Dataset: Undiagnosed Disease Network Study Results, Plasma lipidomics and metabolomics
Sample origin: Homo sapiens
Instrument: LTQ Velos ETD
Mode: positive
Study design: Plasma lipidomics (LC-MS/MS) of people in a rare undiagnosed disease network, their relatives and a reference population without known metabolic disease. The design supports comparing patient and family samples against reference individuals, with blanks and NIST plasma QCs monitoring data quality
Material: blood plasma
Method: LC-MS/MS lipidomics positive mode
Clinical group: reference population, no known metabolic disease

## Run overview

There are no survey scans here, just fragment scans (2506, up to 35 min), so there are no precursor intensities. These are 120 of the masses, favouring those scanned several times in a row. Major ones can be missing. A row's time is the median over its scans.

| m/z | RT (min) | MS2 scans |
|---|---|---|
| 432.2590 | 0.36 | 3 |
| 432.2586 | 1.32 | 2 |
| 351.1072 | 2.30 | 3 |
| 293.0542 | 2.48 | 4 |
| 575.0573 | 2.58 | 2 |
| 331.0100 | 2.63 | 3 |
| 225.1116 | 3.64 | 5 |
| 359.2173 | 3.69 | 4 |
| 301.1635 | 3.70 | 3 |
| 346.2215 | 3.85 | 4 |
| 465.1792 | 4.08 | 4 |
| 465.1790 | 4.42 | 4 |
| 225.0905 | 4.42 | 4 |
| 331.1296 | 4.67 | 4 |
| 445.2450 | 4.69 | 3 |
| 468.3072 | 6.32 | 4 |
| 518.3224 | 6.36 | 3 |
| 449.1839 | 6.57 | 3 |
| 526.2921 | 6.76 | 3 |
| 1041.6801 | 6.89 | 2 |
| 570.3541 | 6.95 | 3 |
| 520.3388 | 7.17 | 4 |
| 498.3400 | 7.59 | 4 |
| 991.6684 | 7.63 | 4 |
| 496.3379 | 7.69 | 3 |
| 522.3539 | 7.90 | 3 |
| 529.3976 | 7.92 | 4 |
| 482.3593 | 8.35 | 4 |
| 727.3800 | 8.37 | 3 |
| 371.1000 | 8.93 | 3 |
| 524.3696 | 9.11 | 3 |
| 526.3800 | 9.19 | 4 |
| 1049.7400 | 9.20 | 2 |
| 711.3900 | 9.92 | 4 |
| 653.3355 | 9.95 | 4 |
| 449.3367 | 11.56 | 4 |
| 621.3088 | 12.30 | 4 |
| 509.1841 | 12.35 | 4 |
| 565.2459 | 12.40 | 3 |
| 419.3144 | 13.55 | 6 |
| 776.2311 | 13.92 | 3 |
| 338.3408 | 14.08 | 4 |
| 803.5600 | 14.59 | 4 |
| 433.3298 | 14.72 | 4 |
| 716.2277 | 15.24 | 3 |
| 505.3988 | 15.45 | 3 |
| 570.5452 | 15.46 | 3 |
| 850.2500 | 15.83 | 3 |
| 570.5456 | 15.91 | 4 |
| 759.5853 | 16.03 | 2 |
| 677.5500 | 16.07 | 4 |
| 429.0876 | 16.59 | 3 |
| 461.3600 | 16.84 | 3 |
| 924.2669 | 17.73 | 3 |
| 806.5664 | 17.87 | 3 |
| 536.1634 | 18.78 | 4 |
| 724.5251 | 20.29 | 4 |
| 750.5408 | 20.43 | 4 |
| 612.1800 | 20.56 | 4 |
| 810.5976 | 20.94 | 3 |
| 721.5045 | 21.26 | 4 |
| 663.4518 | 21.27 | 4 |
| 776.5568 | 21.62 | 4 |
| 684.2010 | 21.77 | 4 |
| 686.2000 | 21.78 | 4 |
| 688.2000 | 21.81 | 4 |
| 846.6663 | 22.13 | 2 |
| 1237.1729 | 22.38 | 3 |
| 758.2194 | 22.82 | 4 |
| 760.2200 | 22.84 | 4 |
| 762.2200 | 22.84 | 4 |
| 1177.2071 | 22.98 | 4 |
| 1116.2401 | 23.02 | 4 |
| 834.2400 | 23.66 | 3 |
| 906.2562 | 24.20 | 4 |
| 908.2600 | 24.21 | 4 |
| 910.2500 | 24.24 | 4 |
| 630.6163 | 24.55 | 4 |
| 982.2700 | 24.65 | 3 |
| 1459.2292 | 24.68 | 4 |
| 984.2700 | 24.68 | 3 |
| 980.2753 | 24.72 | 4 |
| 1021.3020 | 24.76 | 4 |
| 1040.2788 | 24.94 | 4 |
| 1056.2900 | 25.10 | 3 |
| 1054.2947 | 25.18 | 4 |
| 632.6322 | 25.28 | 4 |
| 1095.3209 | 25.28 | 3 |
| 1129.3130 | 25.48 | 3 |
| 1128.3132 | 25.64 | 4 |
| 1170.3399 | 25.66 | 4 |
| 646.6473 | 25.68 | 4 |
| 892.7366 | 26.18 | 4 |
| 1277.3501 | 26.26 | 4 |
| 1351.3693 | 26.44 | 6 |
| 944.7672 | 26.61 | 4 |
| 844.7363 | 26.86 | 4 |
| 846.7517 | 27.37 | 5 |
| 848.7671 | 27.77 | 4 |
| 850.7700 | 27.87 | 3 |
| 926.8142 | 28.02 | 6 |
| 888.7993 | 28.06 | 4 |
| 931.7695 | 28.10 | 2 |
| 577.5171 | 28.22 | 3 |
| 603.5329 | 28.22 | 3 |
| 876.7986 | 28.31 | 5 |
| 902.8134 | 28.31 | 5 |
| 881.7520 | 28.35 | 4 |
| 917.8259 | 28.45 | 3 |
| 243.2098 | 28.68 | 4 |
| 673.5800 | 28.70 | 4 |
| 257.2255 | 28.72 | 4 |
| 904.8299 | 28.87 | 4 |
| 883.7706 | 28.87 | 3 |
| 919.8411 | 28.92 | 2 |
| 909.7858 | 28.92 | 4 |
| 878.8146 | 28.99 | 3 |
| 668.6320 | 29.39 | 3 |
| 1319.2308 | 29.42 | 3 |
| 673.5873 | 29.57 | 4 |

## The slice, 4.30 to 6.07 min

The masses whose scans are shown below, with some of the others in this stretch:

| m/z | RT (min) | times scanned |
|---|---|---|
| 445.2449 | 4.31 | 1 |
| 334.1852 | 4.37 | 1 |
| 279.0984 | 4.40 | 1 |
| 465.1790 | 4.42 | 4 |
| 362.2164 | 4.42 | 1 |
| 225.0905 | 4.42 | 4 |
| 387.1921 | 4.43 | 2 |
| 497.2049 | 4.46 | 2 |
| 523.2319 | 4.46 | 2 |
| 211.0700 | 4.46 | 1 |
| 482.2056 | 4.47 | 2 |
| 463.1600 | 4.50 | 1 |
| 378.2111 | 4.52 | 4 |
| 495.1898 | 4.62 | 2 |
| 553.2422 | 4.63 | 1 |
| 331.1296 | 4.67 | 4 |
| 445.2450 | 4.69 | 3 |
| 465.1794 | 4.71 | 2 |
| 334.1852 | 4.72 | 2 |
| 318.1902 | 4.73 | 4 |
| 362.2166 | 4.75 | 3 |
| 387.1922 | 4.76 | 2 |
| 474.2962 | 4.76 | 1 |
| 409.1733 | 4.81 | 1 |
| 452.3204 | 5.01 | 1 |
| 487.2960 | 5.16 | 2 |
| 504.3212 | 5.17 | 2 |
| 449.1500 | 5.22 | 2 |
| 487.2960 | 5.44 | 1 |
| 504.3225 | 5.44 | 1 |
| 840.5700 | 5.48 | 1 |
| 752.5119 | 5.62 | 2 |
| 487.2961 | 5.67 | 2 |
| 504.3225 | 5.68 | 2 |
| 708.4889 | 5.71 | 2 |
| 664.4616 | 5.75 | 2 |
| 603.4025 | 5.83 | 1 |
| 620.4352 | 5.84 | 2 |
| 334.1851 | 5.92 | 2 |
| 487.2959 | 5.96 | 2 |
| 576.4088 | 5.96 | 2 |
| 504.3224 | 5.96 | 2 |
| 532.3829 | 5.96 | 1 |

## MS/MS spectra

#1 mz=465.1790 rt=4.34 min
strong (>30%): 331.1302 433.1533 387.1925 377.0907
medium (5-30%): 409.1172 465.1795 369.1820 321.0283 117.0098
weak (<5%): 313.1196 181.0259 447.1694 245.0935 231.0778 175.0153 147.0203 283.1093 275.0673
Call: Neutral losses: CH4O to 433.1533, C4H8 to 409.1172. Tentative formulas, best first: C20H35O8P2+, score 0.77. The first would be C20H34O8P2 as [M+H]+. If C20H35O8P2+: peaks explained: 447.1694 C20H33O7P2+, 433.1533 C19H31O7P2+, 409.1172 C16H27O8P2+, 377.0907 C15H23O7P2+, 369.1820 C19H30O5P+, 321.0283 C11H15O7P2+, 313.1196 C15H22O5P+, 181.0259 C5H10O5P+. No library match.

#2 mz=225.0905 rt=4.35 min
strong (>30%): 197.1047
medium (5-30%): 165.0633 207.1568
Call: The ion is C15H13O2+. A better scan would help confirm this. Some main peaks are unassigned, so the spectrum may be mixed.

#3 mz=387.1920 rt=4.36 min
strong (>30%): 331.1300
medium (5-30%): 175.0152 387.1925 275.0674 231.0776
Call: Neutral losses: C4H8 to 331.1300. Tentative formulas, best first: C19H32O6P+, score 0.58; C24H28NaO3+, score 0.08. If C19H32O6P+: peaks explained: 331.1300 C15H24O6P+, 275.0674 C11H16O6P+, 231.0776 C10H16O4P+, 175.0152 C6H8O4P+. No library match.

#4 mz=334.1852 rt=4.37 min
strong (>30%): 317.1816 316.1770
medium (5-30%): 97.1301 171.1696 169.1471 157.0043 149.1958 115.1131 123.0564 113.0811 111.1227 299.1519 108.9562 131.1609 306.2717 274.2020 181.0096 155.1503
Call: Best ion formula, uncertain: C15H28NO7+. A better scan would help confirm this.

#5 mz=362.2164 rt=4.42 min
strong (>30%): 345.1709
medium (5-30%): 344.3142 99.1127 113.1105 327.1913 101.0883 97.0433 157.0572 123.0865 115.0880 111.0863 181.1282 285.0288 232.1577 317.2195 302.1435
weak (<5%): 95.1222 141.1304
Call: The ion is C17H32NO7+. A better scan would help confirm this. Some main peaks are unassigned, so the spectrum may be mixed.

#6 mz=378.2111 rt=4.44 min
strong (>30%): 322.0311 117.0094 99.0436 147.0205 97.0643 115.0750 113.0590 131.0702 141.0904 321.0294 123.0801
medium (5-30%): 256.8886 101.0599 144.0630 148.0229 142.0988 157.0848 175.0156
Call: Best ion formula, uncertain: C17H32NO8+. A better scan would help confirm this. Confidence 0.81.
Peaks:
- 157.0848: C8H13O3+
- 141.0904: C8H13O2+
- 131.0702: C6H11O3+
- 123.0801: C8H11O+
- 115.0750: C6H11O2+
- 113.0590: C6H9O2+
- 101.0599: C5H9O2+
- 99.0436: C5H7O2+
- 97.0643: C6H9O+

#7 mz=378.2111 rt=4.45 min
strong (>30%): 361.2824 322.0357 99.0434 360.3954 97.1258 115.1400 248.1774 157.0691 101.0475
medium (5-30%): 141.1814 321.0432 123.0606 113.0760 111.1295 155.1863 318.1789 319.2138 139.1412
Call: Best ion formula, uncertain: C17H32NO8+. A better scan would help confirm this.

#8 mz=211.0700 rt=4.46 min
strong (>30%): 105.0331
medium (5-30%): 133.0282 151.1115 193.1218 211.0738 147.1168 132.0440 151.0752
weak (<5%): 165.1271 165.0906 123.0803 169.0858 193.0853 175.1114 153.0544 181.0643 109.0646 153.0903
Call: Tentative formulas, best first: C9H11N2O4+, score 0.11. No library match.

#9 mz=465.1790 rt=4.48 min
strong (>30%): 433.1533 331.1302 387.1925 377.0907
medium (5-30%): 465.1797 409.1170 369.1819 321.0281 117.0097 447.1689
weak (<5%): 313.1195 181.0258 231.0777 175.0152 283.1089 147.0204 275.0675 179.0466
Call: Neutral losses: CH4O to 433.1533, C4H8 to 409.1170. Tentative formulas, best first: C20H35O8P2+, score 0.78. The first would be C20H34O8P2 as [M+H]+. If C20H35O8P2+: assigned ions: 447.1689 C20H33O7P2+, 433.1533 C19H31O7P2+, 409.1170 C16H27O8P2+, 377.0907 C15H23O7P2+, 369.1819 C19H30O5P+, 321.0281 C11H15O7P2+, 313.1195 C15H22O5P+, 181.0258 C5H10O5P+. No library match.

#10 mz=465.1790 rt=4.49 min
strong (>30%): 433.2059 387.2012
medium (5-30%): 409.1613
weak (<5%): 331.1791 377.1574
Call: Tentative formulas, best first: C21H29N4O6S+, score 0.22. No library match.

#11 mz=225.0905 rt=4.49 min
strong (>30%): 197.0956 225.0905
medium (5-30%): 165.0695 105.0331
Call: [M+H-H2O]+ of C15H14O3; best candidate, uncertain: methyl 2-hydroxy-2,2-diphenylacetate, COC(=O)C(O)(c1ccccc1)c1ccccc1. Confidence 0.69.
Chance of each structure for C15H14O3 [M+H-H2O]+:
- methyl 2-hydroxy-2,2-diphenylacetate, COC(=O)C(O)(c1ccccc1)c1ccccc1 (0.69)
- not listed (0.31)
Peaks:
- 225.0905: C15H13O2+ (precursor)
- 197.0956: C14H13O+ (loss of CO)
- 165.0695: C13H9+ (loss of C2H4O2)
- 105.0331: C7H5O+

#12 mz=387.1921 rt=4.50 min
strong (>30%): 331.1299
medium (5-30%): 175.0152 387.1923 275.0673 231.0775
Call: Neutral losses: C4H8 to 331.1299. Tentative formulas, best first: C19H32O6P+, score 0.50. The first would be C19H31O6P as [M+H]+. If C19H32O6P+: peaks explained: 331.1299 C15H24O6P+, 275.0673 C11H16O6P+, 231.0775 C10H16O4P+, 175.0152 C6H8O4P+. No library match.

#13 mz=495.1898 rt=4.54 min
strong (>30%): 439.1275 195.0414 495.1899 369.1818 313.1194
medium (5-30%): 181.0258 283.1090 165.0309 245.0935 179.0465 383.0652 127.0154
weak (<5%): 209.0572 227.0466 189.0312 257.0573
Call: Neutral losses: C4H8 to 439.1275. Tentative formulas, best first: C21H37O9P2+, score 0.59. The first would be C21H36O9P2 as [M+H]+. If C21H37O9P2+: fragment formulas: 439.1275 C17H29O9P2+, 383.0652 C13H21O9P2+, 369.1818 C19H30O5P+, 313.1194 C15H22O5P+, 283.1090 C14H20O4P+, 245.0935 C11H18O4P+, 209.0572 C7H14O5P+, 195.0414 C6H12O5P+, 181.0258 C5H10O5P+, 179.0465 C6H12O4P+, 165.0309 C5H10O4P+, 127.0154 C2H8O4P+. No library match.

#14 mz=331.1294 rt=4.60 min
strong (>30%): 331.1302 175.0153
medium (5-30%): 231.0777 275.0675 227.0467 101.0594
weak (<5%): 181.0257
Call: Best ion formula, uncertain: C15H24O6P+. Confidence 0.50.
Chance of each structure for C15H23O6P [M+H]+:
- CCCCOP(=O)(OCC1(CO)COC1)Oc1ccccc1 (in silico) (0.15)
- not listed (0.85)
Peaks:
- 331.1302: C15H24O6P+ (precursor)
- 275.0675: C11H16O6P+ (loss of C4H8)
- 231.0777: C10H16O4P+
- 227.0467: C10H12O4P+
- 175.0153: C6H8O4P+
- 101.0594: C5H9O2+

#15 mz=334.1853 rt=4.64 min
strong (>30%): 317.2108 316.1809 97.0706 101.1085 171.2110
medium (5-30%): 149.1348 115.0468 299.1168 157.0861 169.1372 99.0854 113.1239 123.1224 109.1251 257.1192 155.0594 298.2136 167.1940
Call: The ion is C15H28NO7+. A better scan would help confirm this. Some main peaks are unassigned, so the spectrum may be mixed.

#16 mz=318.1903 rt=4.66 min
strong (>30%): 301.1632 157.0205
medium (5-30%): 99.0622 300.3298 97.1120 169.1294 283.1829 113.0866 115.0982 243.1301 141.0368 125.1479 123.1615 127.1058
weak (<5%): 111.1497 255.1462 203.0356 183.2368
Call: The ion is C15H28NO6+. A better scan would help confirm this.

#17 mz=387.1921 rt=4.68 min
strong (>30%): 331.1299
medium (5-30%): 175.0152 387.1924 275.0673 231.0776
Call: Best ion formula, uncertain: C22H23N6O+. May be an in-source fragment. Confidence 0.72.
Peaks:
- 387.1924: C22H23N6O+ (precursor)
- 331.1299: C18H15N6O+ (loss of C4H8)

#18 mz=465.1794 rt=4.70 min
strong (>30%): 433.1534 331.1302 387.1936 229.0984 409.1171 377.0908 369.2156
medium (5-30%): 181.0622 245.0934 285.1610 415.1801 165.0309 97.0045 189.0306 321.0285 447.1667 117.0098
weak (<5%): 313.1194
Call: Neutral losses: CH4O to 433.1534, C4H8 to 409.1171. No formula scored well. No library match.

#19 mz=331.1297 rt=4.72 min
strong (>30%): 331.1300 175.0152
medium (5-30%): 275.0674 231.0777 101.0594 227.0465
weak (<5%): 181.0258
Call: Best ion formula, uncertain: C15H24O6P+. Confidence 0.50.
Chance of each structure for C15H23O6P [M+H]+:
- CCCCOP(=O)(OCC1(CO)COC1)Oc1ccccc1 (in silico) (0.15)
- not listed (0.85)
Peaks:
- 331.1300: C15H24O6P+ (precursor)
- 275.0674: C11H16O6P+ (loss of C4H8)
- 231.0777: C10H16O4P+
- 227.0465: C10H12O4P+
- 175.0152: C6H8O4P+
- 101.0594: C5H9O2+

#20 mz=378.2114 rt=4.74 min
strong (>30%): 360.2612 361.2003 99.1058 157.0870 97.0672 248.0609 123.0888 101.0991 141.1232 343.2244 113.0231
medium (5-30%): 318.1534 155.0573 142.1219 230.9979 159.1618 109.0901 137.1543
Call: Best ion formula, uncertain: C17H32NO8+. A better scan would help confirm this. Some main peaks are unassigned, so the spectrum may be mixed.

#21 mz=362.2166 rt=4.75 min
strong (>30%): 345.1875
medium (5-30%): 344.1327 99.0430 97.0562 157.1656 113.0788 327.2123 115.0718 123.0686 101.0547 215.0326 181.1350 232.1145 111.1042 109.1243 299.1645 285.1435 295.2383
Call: The ion is C17H32NO7+. A better scan would help confirm this.

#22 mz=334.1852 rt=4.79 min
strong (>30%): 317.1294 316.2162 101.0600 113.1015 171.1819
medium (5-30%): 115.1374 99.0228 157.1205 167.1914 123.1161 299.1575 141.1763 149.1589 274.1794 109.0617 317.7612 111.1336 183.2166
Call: The ion is C15H28NO7+. A better scan would help confirm this. Some main peaks are unassigned, so the spectrum may be mixed.

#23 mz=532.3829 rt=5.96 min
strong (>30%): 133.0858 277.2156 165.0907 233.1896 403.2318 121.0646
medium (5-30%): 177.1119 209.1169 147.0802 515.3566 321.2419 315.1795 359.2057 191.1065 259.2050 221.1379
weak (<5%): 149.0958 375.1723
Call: [M+NH4]+ of C28H50O8, probably CC(C)(C)CC(C)(C)c1ccc(OCCOCCOCCOCCOCCOCCOCCO)cc1. Confidence 0.73.
Chance of each structure for C28H50O8 [M+NH4]+:
- CC(C)(C)CC(C)(C)c1ccc(OCCOCCOCCOCCOCCOCCOCCO)cc1 (0.73)
- not listed (0.27)
Peaks:
- 515.3566: C28H51O8+ (loss of NH3)
- 403.2318: C20H35O8+ from *c1ccc(OCCOCCOCCOCCOCCOCCOCCO)cc1
- 359.2057: C18H31O7+
- 315.1795: C16H27O6+
- 277.2156: C18H29O2+ from *CCOCCOc1ccc(C(C)(C)CC(C)(C)C)cc1
- 259.2050: C18H27O+
- 233.1896: C16H25O+ from *CCOc1ccc(C(C)(C)CC(C)(C)C)cc1
- 209.1169: C12H17O3+
- 191.1065: C12H15O2+
- 165.0907: C10H13O2+
- 149.0958: C10H13O+
- 147.0802: C10H11O+
- 121.0646: C8H9O+

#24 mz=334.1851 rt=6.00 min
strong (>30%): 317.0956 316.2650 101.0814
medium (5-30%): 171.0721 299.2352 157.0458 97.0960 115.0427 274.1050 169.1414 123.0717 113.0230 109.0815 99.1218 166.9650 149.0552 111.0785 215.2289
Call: The ion is C15H28NO7+. A better scan would help confirm this. Some main peaks are unassigned, so the spectrum may be mixed.

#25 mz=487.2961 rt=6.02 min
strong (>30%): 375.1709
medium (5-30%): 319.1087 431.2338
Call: [M+H]+ of C29H43O4P; best candidate, uncertain: CC(C)(C)c1cc2c(c(C(C)(C)C)c1)OP(=O)(O)Oc1c(cc(C(C)(C)C)cc1C(C)(C)C)C2. Confidence 0.54.
Chance of each structure for C29H43O4P [M+H]+:
- CC(C)(C)c1cc2c(c(C(C)(C)C)c1)OP(=O)(O)Oc1c(cc(C(C)(C)C)cc1C(C)(C)C)C2 (0.54)
- CC(C)(C)c1ccc2c(C(C)(C)C)c1Cc1c(C(C)(C)C)ccc(c1C(C)(C)C)OP(=O)(O)O2 (0.04)
- COP1(=O)Oc2c(cc(C(C)(C)C)cc2C(C)(C)C)-c2cc(C(C)(C)C)cc(C(C)(C)C)c2O1 (0.04)
- CC(C)(C)c1cc2c(c(C(C)(C)C)c1)Cc1c(cc(C(C)(C)C)cc1C(C)(C)C)OP(=O)(O)O2 (0.04)
- not listed (0.34)
Peaks:
- 431.2338: C25H36O4P+ (loss of C4H8)
- 375.1709: C21H28O4P+
- 319.1087: C17H20O4P+

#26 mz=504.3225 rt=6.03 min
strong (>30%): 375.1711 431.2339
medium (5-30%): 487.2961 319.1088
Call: Comes out with scan 25, and the two masses fit one molecule, C29H43O4P, as [M+H]+ there and [M+NH4]+ here. The ion is then C29H47NO4P+.
Chance of each structure for C29H43O4P [M+NH4]+:
- CC(C)(C)c1cc2c(c(C(C)(C)C)c1)OP(=O)(O)Oc1c(cc(C(C)(C)C)cc1C(C)(C)C)C2 (0.47)
- not listed (0.53)
Peaks:
- 487.2961: C29H44O4P+ (loss of NH3)
- 431.2339: C25H36O4P+ (loss of C4H11N)
- 375.1711: C21H28O4P+
- 319.1088: C17H20O4P+

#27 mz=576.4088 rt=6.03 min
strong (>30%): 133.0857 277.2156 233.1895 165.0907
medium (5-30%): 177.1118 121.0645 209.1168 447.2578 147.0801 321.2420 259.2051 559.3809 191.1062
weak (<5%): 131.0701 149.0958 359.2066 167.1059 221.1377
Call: [M+NH4]+ of C30H54O9; best candidate, uncertain: Anapoe-X-114, CC(C)(C)CC(C)(C)c1ccc(OCCOCCOCCOCCOCCOCCOCCOCCO)cc1. Confidence 0.61.
Chance of each structure for C30H54O9 [M+NH4]+:
- Anapoe-X-114, CC(C)(C)CC(C)(C)c1ccc(OCCOCCOCCOCCOCCOCCOCCOCCO)cc1 (0.61)
- not listed (0.39)
Peaks:
- 559.3809: C30H55O9+ (loss of NH3)
- 447.2578: C22H39O9+
- 359.2066: C18H31O7+
- 277.2156: C18H29O2+
- 259.2051: C18H27O+
- 233.1895: C16H25O+
- 209.1168: C12H17O3+
- 191.1062: C12H15O2+
- 177.1118: C8H17O4+
- 165.0907: C10H13O2+
- 149.0958: C10H13O+
- 147.0801: C10H11O+
- 133.0857: C6H13O3+
- 131.0701: C6H11O3+
- 121.0645: C8H9O+

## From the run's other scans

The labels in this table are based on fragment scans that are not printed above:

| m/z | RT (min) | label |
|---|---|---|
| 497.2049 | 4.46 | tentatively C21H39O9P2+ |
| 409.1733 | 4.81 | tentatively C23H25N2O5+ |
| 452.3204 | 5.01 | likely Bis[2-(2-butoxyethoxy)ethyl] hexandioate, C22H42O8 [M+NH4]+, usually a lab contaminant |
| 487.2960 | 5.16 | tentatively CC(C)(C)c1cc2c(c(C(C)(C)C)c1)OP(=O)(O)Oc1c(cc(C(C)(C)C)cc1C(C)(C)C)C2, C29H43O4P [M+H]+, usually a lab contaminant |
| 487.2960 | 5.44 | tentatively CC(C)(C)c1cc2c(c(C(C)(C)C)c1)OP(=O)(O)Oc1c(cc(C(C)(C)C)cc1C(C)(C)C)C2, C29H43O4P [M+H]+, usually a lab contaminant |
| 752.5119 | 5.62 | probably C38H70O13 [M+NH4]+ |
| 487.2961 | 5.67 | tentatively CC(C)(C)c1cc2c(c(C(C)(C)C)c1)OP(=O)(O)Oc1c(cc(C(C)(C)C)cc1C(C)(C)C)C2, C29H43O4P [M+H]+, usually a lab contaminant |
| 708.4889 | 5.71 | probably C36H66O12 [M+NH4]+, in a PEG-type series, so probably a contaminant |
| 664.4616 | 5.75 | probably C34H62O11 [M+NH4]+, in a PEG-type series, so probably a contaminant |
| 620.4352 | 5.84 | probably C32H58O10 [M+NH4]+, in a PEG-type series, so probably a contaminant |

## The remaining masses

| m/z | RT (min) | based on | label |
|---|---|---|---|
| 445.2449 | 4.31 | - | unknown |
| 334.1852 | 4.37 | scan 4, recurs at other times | tentatively C15H28NO7+ (perhaps background, or a peak's tail) |
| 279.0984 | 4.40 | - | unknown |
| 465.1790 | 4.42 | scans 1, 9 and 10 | unknown |
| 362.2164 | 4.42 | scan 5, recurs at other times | probably C17H32NO7+ (the spectrum may be mixed) (perhaps background, or a peak's tail) |
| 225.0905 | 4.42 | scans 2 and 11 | tentatively methyl 2-hydroxy-2,2-diphenylacetate, C15H14O3 [M+H-H2O]+ |
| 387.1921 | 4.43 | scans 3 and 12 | unknown |
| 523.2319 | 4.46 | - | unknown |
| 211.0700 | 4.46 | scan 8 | unknown |
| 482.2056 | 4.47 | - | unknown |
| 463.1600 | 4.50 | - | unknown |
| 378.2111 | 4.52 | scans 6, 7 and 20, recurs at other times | tentatively C17H32NO8+ (perhaps background, or a peak's tail) |
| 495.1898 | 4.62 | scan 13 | unknown |
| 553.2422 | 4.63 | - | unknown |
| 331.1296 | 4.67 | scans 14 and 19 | tentatively C15H24O6P+ |
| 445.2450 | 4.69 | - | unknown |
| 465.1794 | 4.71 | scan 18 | unknown |
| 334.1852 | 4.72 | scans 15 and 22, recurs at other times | probably C15H28NO7+ (the spectrum may be mixed) (perhaps background, or a peak's tail) |
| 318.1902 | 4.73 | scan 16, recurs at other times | probably C15H28NO6+ (perhaps background, or a peak's tail) |
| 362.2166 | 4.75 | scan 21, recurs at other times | probably C17H32NO7+ (perhaps background, or a peak's tail) |
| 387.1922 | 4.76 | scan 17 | tentatively C22H23N6O+ |
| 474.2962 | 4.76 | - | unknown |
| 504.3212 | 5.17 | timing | probably [M+NH4]+ of the molecule that gives 487.2960 (C29H43O4P), usually a lab contaminant |
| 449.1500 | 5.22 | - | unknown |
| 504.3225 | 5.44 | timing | probably [M+NH4]+ of the molecule that gives 487.2960 (C29H43O4P), usually a lab contaminant |
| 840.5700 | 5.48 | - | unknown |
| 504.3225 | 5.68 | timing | probably [M+NH4]+ of the molecule that gives 487.2961 (C29H43O4P), usually a lab contaminant |
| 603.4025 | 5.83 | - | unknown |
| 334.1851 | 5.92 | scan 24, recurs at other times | probably C15H28NO7+ (the spectrum may be mixed) (perhaps background, or a peak's tail) |
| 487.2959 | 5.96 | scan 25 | tentatively CC(C)(C)c1cc2c(c(C(C)(C)C)c1)OP(=O)(O)Oc1c(cc(C(C)(C)C)cc1C(C)(C)C)C2, C29H43O4P [M+H]+, usually a lab contaminant |
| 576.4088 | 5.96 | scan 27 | tentatively Anapoe-X-114, C30H54O9 [M+NH4]+, usually a lab contaminant |
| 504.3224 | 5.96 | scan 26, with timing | probably [M+NH4]+ of the molecule that gives 487.2959 (C29H43O4P), usually a lab contaminant |
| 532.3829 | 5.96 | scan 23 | likely CC(C)(C)CC(C)(C)c1ccc(OCCOCCOCCOCCOCCOCCOCCO)cc1, C28H50O8 [M+NH4]+, usually a lab contaminant |

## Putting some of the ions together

- At 5.16 min, 2 masses probably come from one molecule, tentatively CC(C)(C)c1cc2c(c(C(C)(C)C)c1)OP(=O)(O)Oc1c(cc(C(C)(C)C)cc1C(C)(C)C)C2 (C29H43O4P), usually a lab contaminant: 487.2960 [M+H]+ and 504.3212 [M+NH4]+.
- At 5.44 min, 2 masses probably come from one molecule, tentatively CC(C)(C)c1cc2c(c(C(C)(C)C)c1)OP(=O)(O)Oc1c(cc(C(C)(C)C)cc1C(C)(C)C)C2 (C29H43O4P), usually a lab contaminant: 487.2960 [M+H]+ and 504.3225 [M+NH4]+.
- At 5.67 min, 2 masses probably come from one molecule, tentatively CC(C)(C)c1cc2c(c(C(C)(C)C)c1)OP(=O)(O)Oc1c(cc(C(C)(C)C)cc1C(C)(C)C)C2 (C29H43O4P), usually a lab contaminant: 487.2961 [M+H]+ and 504.3225 [M+NH4]+.
- At 5.96 min, 2 masses probably come from one molecule, tentatively CC(C)(C)c1cc2c(c(C(C)(C)C)c1)OP(=O)(O)Oc1c(cc(C(C)(C)C)cc1C(C)(C)C)C2 (C29H43O4P), usually a lab contaminant: 487.2959 [M+H]+ and 504.3224 [M+NH4]+.